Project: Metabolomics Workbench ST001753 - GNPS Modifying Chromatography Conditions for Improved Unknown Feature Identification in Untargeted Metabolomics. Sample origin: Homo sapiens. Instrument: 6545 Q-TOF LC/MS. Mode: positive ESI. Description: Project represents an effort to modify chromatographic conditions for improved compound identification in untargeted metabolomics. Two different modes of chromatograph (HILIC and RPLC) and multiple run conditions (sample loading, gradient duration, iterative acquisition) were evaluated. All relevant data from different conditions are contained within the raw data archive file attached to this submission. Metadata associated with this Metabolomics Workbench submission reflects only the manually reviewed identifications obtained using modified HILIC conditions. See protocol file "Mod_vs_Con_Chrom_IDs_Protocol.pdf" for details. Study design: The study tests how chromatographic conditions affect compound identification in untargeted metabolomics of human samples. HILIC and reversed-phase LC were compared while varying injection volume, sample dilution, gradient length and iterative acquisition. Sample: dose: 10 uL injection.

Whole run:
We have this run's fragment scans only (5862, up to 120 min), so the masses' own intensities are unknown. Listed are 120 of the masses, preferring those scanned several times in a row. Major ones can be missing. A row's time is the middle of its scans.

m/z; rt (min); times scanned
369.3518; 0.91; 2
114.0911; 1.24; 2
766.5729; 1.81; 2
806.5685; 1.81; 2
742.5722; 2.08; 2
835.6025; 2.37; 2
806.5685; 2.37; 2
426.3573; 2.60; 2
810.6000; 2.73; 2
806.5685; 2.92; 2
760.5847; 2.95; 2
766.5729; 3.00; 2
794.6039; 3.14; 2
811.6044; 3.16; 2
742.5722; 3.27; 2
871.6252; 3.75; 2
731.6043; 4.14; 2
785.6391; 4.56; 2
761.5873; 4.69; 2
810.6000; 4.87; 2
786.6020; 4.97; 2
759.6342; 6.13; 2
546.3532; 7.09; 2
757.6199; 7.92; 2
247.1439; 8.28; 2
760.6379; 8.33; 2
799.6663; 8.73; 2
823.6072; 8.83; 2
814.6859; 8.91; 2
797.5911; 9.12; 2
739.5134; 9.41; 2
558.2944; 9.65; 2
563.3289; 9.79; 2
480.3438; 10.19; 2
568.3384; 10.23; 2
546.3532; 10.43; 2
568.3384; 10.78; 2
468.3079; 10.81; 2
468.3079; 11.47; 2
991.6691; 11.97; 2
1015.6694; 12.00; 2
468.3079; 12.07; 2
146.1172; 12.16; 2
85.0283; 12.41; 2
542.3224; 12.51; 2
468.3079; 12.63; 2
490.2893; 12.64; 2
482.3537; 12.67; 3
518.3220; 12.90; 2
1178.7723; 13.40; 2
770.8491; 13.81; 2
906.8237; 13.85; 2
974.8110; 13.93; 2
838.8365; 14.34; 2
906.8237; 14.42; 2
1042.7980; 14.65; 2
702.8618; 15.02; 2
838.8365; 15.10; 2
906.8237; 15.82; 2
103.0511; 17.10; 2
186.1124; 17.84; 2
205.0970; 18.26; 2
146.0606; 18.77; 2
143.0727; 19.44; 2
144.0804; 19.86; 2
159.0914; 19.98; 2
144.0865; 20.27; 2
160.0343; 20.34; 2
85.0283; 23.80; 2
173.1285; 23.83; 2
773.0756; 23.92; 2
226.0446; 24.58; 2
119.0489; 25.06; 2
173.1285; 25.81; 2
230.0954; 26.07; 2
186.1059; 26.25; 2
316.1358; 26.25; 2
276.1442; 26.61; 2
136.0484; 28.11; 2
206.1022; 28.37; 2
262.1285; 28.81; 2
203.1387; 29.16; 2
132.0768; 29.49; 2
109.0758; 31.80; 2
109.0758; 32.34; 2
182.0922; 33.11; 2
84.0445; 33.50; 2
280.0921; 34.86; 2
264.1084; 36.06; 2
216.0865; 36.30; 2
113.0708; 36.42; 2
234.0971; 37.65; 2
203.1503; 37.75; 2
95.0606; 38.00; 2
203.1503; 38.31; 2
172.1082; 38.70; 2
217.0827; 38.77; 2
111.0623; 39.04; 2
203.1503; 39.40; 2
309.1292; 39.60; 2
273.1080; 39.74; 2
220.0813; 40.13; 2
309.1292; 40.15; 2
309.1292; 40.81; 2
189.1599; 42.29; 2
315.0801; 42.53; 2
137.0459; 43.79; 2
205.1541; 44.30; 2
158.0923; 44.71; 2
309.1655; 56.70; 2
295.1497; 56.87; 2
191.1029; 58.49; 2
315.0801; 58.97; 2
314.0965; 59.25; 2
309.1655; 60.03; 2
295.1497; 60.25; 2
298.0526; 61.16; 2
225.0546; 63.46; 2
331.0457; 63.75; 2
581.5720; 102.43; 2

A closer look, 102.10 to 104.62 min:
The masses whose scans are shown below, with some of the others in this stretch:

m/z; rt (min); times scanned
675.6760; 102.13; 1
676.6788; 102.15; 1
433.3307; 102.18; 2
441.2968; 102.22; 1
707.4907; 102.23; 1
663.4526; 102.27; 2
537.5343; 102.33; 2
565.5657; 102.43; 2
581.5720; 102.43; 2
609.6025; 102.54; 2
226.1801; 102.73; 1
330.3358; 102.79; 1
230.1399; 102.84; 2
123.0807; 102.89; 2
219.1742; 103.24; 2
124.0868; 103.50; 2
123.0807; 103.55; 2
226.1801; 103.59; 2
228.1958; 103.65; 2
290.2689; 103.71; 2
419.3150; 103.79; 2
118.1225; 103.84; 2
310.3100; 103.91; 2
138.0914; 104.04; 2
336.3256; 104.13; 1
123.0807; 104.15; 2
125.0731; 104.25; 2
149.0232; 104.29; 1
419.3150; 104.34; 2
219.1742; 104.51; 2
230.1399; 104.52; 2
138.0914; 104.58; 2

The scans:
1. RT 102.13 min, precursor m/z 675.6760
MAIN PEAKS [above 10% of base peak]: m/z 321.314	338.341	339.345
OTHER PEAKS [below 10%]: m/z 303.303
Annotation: The ion is C44H87N2O2+. (p = 0.98).
Peak formulas, by exact mass:
  m/z 321.314 C22H41O+
  m/z 338.341 C22H44NO+

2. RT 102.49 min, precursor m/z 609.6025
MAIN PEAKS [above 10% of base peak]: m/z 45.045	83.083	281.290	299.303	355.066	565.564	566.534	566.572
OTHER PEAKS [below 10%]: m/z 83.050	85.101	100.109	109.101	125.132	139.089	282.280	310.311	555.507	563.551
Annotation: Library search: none. No formula scored well. Small ions: 125.132 C9H17+, 109.101 C8H13+, 85.101 C6H13+.

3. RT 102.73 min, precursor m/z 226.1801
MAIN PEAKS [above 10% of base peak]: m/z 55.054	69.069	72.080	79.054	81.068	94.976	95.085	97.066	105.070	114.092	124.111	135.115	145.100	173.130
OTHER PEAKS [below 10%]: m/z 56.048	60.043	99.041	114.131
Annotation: The ion is C13H24NO2+. (p = 0.97).
Peak formulas, by exact mass:
  m/z 55.054 C4H7+
  m/z 72.080 C4H10N+
  m/z 79.054 C6H7+
  m/z 95.085 C7H11+
  m/z 105.070 C8H9+
  m/z 114.092 C6H12NO+
  m/z 124.111 C8H14N+

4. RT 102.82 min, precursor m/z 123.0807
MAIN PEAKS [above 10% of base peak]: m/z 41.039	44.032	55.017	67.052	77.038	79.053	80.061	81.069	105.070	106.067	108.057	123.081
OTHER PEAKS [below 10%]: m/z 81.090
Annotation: C8H11O+; most likely C8H10O as [M+H]+. No structure assigned. (p = 0.92).
Peak formulas, by exact mass:
  m/z 41.039 C3H5+
  m/z 55.017 C3H3O+
  m/z 77.038 C6H5+
  m/z 81.069 C6H9+
  m/z 105.070 C8H9+
  m/z 108.057 C7H8O+•
  m/z 123.081 C8H11O+ (precursor)
Ranked candidates for C8H10O [M+H]+:
  2-Phenylethanol, OCCc1ccccc1 (17%)
  3,4-Xylenol, Cc1ccc(O)cc1C (4%)
  none of these (79%)

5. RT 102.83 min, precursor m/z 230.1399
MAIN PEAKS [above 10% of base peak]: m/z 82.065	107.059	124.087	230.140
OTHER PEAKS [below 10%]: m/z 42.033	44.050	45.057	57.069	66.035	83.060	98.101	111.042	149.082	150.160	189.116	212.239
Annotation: The ion is C12H16N5+. (p = 0.94). Class: Diazines.
Peak formulas, by exact mass:
  m/z 44.050 C2H6N+
  m/z 82.065 C5H8N+
  m/z 124.087 C6H10N3+
  m/z 149.082 C7H9N4+
  m/z 230.140 C12H16N5+ (precursor)

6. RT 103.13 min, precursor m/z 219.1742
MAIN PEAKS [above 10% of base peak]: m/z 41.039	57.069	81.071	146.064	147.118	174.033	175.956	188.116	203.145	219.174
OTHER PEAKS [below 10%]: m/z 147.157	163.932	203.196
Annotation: Ion formula probably C15H23O+.

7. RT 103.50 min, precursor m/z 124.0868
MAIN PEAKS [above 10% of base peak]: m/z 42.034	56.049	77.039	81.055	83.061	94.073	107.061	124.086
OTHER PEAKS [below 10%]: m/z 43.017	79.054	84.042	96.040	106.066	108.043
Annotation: The ion is C6H10N3+. This scan alone may not settle the call. (p = 0.96).
Peak formulas, by exact mass:
  m/z 42.034 C2H4N+
  m/z 56.049 C3H6N+
  m/z 83.061 C4H7N2+
  m/z 124.086 C6H10N3+ (precursor)

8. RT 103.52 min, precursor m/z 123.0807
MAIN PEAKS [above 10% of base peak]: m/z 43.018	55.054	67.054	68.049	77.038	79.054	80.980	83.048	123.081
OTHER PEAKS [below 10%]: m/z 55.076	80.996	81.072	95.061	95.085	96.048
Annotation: C8H11O+; most likely C8H10O as [M+H]+. No structure assigned. (p = 0.84).
Peak formulas, by exact mass:
  m/z 43.018 C2H3O+
  m/z 55.054 C4H7+
  m/z 67.054 C5H7+
  m/z 77.038 C6H5+
  m/z 79.054 C6H7+
  m/z 83.048 C5H7O+
  m/z 95.085 C7H11+
  m/z 123.081 C8H11O+ (precursor)
Ranked candidates for C8H10O [M+H]+:
  dispiro[2.0.34.13]octan-5-one, O=C1CCC12CC21CC1 (6%)
  bicyclo[4.2.0]oct-1(6)-en-2-one, O=C1CCCC2=C1CC2 (4%)
  6-methylhepta-1,3,5-trien-1-one, CC(C)=CC=CC=C=O (3%)
  2,6-Xylenol, Cc1cccc(C)c1O (3%)
  none of these (84%)

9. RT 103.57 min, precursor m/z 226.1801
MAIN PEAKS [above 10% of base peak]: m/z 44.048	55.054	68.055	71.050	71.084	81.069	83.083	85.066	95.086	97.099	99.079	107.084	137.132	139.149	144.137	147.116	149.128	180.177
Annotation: The ion is C13H24NO2+.

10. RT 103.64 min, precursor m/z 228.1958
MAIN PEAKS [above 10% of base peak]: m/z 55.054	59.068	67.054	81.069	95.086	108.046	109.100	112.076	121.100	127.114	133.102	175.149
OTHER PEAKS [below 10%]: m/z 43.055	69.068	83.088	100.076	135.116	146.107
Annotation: The ion is C13H26NO2+. This scan alone may not settle the call. (p = 0.96).
Peak formulas, by exact mass:
  m/z 55.054 C4H7+
  m/z 67.054 C5H7+
  m/z 95.086 C7H11+
  m/z 100.076 C5H10NO+
  m/z 109.100 C8H13+
  m/z 112.076 C6H10NO+
  m/z 121.100 C9H13+
Ranked candidates for C13H25NO2 [M+H]+:
  13-aminotridec-8-enoic acid, NCCCCC=CCCCCCCC(=O)O (32%)
  none of these (68%)

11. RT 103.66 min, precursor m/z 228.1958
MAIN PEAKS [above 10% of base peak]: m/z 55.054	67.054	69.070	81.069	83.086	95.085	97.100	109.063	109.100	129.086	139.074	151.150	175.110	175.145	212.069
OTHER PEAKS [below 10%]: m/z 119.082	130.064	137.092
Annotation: The ion is C13H26NO2+. This scan alone may not settle the call. (p = 0.98).
Peak formulas, by exact mass:
  m/z 55.054 C4H7+
  m/z 67.054 C5H7+
  m/z 69.070 C5H9+
  m/z 81.069 C6H9+
  m/z 83.086 C6H11+
  m/z 95.085 C7H11+
  m/z 97.100 C7H13+

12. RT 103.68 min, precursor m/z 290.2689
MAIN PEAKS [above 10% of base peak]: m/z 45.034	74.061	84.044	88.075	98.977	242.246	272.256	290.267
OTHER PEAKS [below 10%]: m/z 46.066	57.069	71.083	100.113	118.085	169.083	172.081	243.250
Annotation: Tentatively N,N-bis(2-hydroxyethyl)dodecan-1-amine oxide, CCCCCCCCCCCC[N+]([O-])(CCO)CCO or a related isomer (C16H35NO3, [M+H]+). This scan alone may not settle the call. (p = 0.63).
Peak formulas, by exact mass:
  m/z 45.034 C2H5O+
  m/z 46.066 C2H8N+
  m/z 74.061 C3H8NO+
  m/z 84.044 C4H6NO+
  m/z 88.075 C4H10NO+
  m/z 118.085 C5H12NO2+
  m/z 242.246 C15H32NO+
  m/z 290.267 C16H36NO3+ (precursor)

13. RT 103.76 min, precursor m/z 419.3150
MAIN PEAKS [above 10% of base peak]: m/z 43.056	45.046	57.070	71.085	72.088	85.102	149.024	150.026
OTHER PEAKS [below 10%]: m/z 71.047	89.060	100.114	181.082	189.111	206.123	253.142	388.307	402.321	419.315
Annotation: Tentatively Diisononyl phthalate, CC(C)CCCCCCOC(=O)c1ccccc1C(=O)OCCCCCCC(C)C or a related isomer (C26H42O4, [M+H]+). (p = 0.65). Class: Benzene and substituted derivatives. This scan alone may not settle the call.
Peak formulas, by exact mass:
  m/z 57.070 C4H9+
  m/z 71.085 C5H11+
  m/z 85.102 C6H13+
  m/z 149.024 C8H5O3+
  m/z 253.142 C14H21O4+
  m/z 419.315 C26H43O4+ (precursor)

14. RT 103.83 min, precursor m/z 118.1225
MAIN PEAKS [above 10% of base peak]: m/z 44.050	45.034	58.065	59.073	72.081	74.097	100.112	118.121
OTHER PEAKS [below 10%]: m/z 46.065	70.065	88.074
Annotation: [M+H]+ of C6H15NO, probably N,N-Diethylethanolamine, CCN(CC)CCO. (p = 0.80). Class: Organonitrogen compounds.
Peak formulas, by exact mass:
  m/z 44.050 C2H6N+
  m/z 45.034 C2H5O+
  m/z 46.065 C2H8N+
  m/z 58.065 C3H8N+
  m/z 72.081 C4H10N+
  m/z 74.097 C4H12N+
  m/z 100.112 C6H14N+
  m/z 118.121 C6H16NO+ (precursor)
Ranked candidates for C6H15NO [M+H]+:
  N,N-Diethylethanolamine, CCN(CC)CCO (80%)
  none of these (20%)

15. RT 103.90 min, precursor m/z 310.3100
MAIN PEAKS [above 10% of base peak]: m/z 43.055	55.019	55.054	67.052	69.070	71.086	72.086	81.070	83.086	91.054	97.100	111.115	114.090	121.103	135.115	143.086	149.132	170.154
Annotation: Tentatively the lipid FA 20:1 amide (C20H39NO, [M+H]+). (p = 0.58).
Peak formulas, by exact mass:
  m/z 43.055 C3H7+
  m/z 55.019 C3H3O+
  m/z 55.054 C4H7+
  m/z 69.070 C5H9+
  m/z 71.086 C5H11+
  m/z 81.070 C6H9+
  m/z 83.086 C6H11+
  m/z 91.054 C7H7+
  m/z 97.100 C7H13+
  m/z 149.132 C11H17+
  m/z 170.154 C10H20NO+

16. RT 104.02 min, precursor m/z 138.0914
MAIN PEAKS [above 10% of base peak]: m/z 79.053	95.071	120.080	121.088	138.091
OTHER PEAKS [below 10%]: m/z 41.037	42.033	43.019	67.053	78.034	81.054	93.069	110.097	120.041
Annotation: Ion formula probably C8H12NO+. This spectrum alone may not be enough to confirm it. (p = 0.84).
Peak formulas, by exact mass:
  m/z 78.034 C5H4N+
  m/z 93.069 C7H9+
  m/z 110.097 C7H12N+
  m/z 120.080 C8H10N+
  m/z 121.088 C8H11N+•
  m/z 138.091 C8H12NO+ (precursor)
Ranked candidates:
  2,4,6-Trimethylpyridine 1-oxide, Cc1cc(C)[n+]([O-])c(C)c1 as [M+H]+ (18%)
  1-hydroxy-2,4,5-trimethylpyridin-1-ium, Cc1cc(C)[n+](O)cc1C as [M]+ (9%)
  1-hydroxy-2,3,6-trimethylpyridin-1-ium, Cc1ccc(C)[n+](O)c1C as [M]+ (7%)
  1-hydroxy-2,3,4-trimethylpyridin-1-ium, Cc1cc[n+](O)c(C)c1C as [M]+ (5%)
  2,3,5-trimethyl-1-oxidopyridin-1-ium, Cc1cc(C)c(C)[n+]([O-])c1 as [M+H]+ (3%)
  none of these (58%)

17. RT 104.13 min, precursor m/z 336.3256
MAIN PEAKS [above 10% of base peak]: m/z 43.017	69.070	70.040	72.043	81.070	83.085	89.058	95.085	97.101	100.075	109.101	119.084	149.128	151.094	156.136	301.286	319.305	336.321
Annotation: Tentatively the lipid FA 22:2 amide (C22H41NO, [M+H]+).

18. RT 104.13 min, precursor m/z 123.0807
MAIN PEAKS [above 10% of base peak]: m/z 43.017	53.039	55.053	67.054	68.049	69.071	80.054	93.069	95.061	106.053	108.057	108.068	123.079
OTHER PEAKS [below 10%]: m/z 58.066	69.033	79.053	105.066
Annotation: C8H11O+; most likely C8H10O as [M+H]+. No structure assigned. This scan alone may not settle the call. (p = 0.89).
Peak formulas, by exact mass:
  m/z 43.017 C2H3O+
  m/z 53.039 C4H5+
  m/z 67.054 C5H7+
  m/z 69.033 C4H5O+
  m/z 108.057 C7H8O+•
  m/z 123.079 C8H11O+ (precursor)
Ranked candidates for C8H10O [M+H]+:
  2,3-dimethylphenol, Cc1cccc(O)c1C (20%)
  3,4-Xylenol, Cc1ccc(O)cc1C (12%)
  2,6-Xylenol, Cc1cccc(C)c1O (9%)
  2,4-dimethylphenol, Cc1ccc(O)c(C)c1 (8%)
  none of these (51%)

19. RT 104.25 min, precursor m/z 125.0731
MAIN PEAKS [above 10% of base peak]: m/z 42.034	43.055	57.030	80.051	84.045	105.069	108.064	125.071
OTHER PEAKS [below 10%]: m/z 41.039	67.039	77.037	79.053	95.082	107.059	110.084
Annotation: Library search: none. No formula scored well. Precursor loses CH3NO to 80.051. Small ions: 84.045 C4H6NO+, 43.055 C3H7+. Possible markers: 84.045 (glutamate or glutamine fragment).

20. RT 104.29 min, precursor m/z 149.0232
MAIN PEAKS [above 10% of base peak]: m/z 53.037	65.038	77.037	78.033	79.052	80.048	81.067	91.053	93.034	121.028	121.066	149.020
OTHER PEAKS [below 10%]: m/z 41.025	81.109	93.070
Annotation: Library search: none. No formula scored well. Precursor loses CO to 121.028.

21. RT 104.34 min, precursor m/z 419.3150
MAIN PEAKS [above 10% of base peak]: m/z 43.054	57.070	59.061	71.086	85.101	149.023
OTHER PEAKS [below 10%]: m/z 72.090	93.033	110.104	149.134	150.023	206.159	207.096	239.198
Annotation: Tentatively Diisononyl phthalate, CC(C)CCCCCCOC(=O)c1ccccc1C(=O)OCCCCCCC(C)C or a related isomer (C26H42O4, [M+H]+). This scan alone may not settle the call. (p = 0.65).
Peak formulas, by exact mass:
  m/z 43.054 C3H7+
  m/z 57.070 C4H9+
  m/z 71.086 C5H11+
  m/z 85.101 C6H13+
  m/z 93.033 C6H5O+
  m/z 149.023 C8H5O3+

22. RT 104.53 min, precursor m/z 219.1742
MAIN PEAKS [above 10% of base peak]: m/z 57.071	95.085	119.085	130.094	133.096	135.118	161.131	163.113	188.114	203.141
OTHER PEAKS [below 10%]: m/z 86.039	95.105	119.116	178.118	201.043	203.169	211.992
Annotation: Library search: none. No formula scored well. Small ions: 119.085 C9H11+, 95.085 C7H11+.

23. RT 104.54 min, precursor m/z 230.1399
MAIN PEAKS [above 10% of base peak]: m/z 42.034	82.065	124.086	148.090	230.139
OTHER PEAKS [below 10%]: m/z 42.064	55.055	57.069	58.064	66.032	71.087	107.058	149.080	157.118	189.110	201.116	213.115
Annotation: Ion formula probably C12H16N5+. This scan alone may not settle the call. (p = 0.85).
Peak formulas, by exact mass:
  m/z 42.034 C2H4N+
  m/z 55.055 C4H7+
  m/z 57.069 C4H9+
  m/z 82.065 C5H8N+
  m/z 124.086 C6H10N3+
  m/z 230.139 C12H16N5+ (precursor)

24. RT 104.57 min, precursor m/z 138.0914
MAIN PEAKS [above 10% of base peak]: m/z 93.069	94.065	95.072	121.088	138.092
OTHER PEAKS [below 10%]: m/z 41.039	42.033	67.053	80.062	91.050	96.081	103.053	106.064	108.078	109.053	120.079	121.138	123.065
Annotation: C8H12NO+; most likely C8H11NO as [M+H]+. No structure assigned. (p = 0.85).
Peak formulas, by exact mass:
  m/z 41.039 C3H5+
  m/z 42.033 C2H4N+
  m/z 94.065 C6H8N+
  m/z 96.081 C6H10N+
  m/z 106.064 C7H8N+
  m/z 121.088 C8H11N+•
  m/z 138.092 C8H12NO+ (precursor)

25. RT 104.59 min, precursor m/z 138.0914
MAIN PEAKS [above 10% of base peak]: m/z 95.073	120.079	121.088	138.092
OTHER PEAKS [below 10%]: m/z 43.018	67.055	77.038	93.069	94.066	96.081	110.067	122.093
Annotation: C8H12NO+; most likely C8H11NO as [M+H]+. No structure assigned. (p = 0.74).
Peak formulas, by exact mass:
  m/z 43.018 C2H3O+
  m/z 67.055 C5H7+
  m/z 77.038 C6H5+
  m/z 93.069 C7H9+
  m/z 96.081 C6H10N+
  m/z 121.088 C8H11N+•
  m/z 138.092 C8H12NO+ (precursor)
Ranked candidates:
  2,4,6-Trimethylpyridine 1-oxide, Cc1cc(C)[n+]([O-])c(C)c1 as [M+H]+ (25%)
  1-hydroxy-2,4,5-trimethylpyridin-1-ium, Cc1cc(C)[n+](O)cc1C as [M]+ (13%)
  1-hydroxy-2,3,6-trimethylpyridin-1-ium, Cc1ccc(C)[n+](O)c1C as [M]+ (9%)
  1-hydroxy-2,3,4-trimethylpyridin-1-ium, Cc1cc[n+](O)c(C)c1C as [M]+ (7%)
  2,3,5-trimethyl-1-oxidopyridin-1-ium, Cc1cc(C)c(C)[n+]([O-])c1 as [M+H]+ (4%)
  none of these (42%)

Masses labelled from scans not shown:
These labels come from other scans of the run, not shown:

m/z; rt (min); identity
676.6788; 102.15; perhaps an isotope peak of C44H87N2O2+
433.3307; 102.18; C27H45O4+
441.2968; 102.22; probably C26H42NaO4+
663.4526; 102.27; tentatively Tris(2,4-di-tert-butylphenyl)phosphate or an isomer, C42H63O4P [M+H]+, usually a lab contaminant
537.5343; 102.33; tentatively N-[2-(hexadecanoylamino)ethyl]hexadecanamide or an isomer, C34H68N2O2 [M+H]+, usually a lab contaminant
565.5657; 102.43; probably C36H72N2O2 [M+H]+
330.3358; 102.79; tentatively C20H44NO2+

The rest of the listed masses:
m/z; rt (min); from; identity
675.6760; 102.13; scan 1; C44H87N2O2+
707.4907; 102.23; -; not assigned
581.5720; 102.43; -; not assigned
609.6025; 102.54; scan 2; not assigned
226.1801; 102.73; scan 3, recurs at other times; C13H24NO2+ (perhaps background, or a peak's tail)
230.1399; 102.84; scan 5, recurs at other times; C12H16N5+ (perhaps background, or a peak's tail)
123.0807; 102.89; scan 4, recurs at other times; probably C8H10O [M+H]+ (perhaps background, or a peak's tail)
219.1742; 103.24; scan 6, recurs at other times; tentatively C15H23O+ (perhaps background, or a peak's tail)
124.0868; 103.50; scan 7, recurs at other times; probably C6H10N3+ (perhaps background, or a peak's tail)
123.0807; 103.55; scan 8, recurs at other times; probably C8H10O [M+H]+ (perhaps background, or a peak's tail)
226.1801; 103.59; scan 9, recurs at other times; probably C13H24NO2+ (perhaps background, or a peak's tail)
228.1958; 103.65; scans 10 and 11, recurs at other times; probably C13H26NO2+ (perhaps background, or a peak's tail)
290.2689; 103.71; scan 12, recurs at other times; tentatively N,N-bis(2-hydroxyethyl)dodecan-1-amine oxide or an isomer, C16H35NO3 [M+H]+, usually a lab contaminant (perhaps background, or a peak's tail)
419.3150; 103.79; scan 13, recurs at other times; tentatively Diisononyl phthalate or an isomer, C26H42O4 [M+H]+, usually a lab contaminant (perhaps background, or a peak's tail)
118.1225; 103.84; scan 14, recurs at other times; likely N,N-Diethylethanolamine, C6H15NO [M+H]+, usually a lab contaminant (perhaps background, or a peak's tail)
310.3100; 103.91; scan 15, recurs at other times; tentatively FA 20:1 amide, C20H39NO [M+H]+ (perhaps background, or a peak's tail)
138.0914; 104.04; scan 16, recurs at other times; tentatively C8H12NO+ (perhaps background, or a peak's tail)
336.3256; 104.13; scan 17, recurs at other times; tentatively FA 22:2 amide, C22H41NO [M+H]+, usually a lab contaminant (perhaps background, or a peak's tail)
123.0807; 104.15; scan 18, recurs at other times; probably C8H10O [M+H]+ (perhaps background, or a peak's tail)
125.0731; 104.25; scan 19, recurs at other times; not assigned (perhaps background, or a peak's tail)
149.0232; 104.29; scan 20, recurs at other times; not assigned (perhaps background, or a peak's tail)
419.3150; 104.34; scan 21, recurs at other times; tentatively Diisononyl phthalate or an isomer, C26H42O4 [M+H]+, usually a lab contaminant (perhaps background, or a peak's tail)
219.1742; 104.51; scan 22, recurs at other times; not assigned (perhaps background, or a peak's tail)
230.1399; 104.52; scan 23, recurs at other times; tentatively C12H16N5+ (perhaps background, or a peak's tail)
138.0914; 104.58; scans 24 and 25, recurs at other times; probably C8H11NO [M+H]+ (perhaps background, or a peak's tail)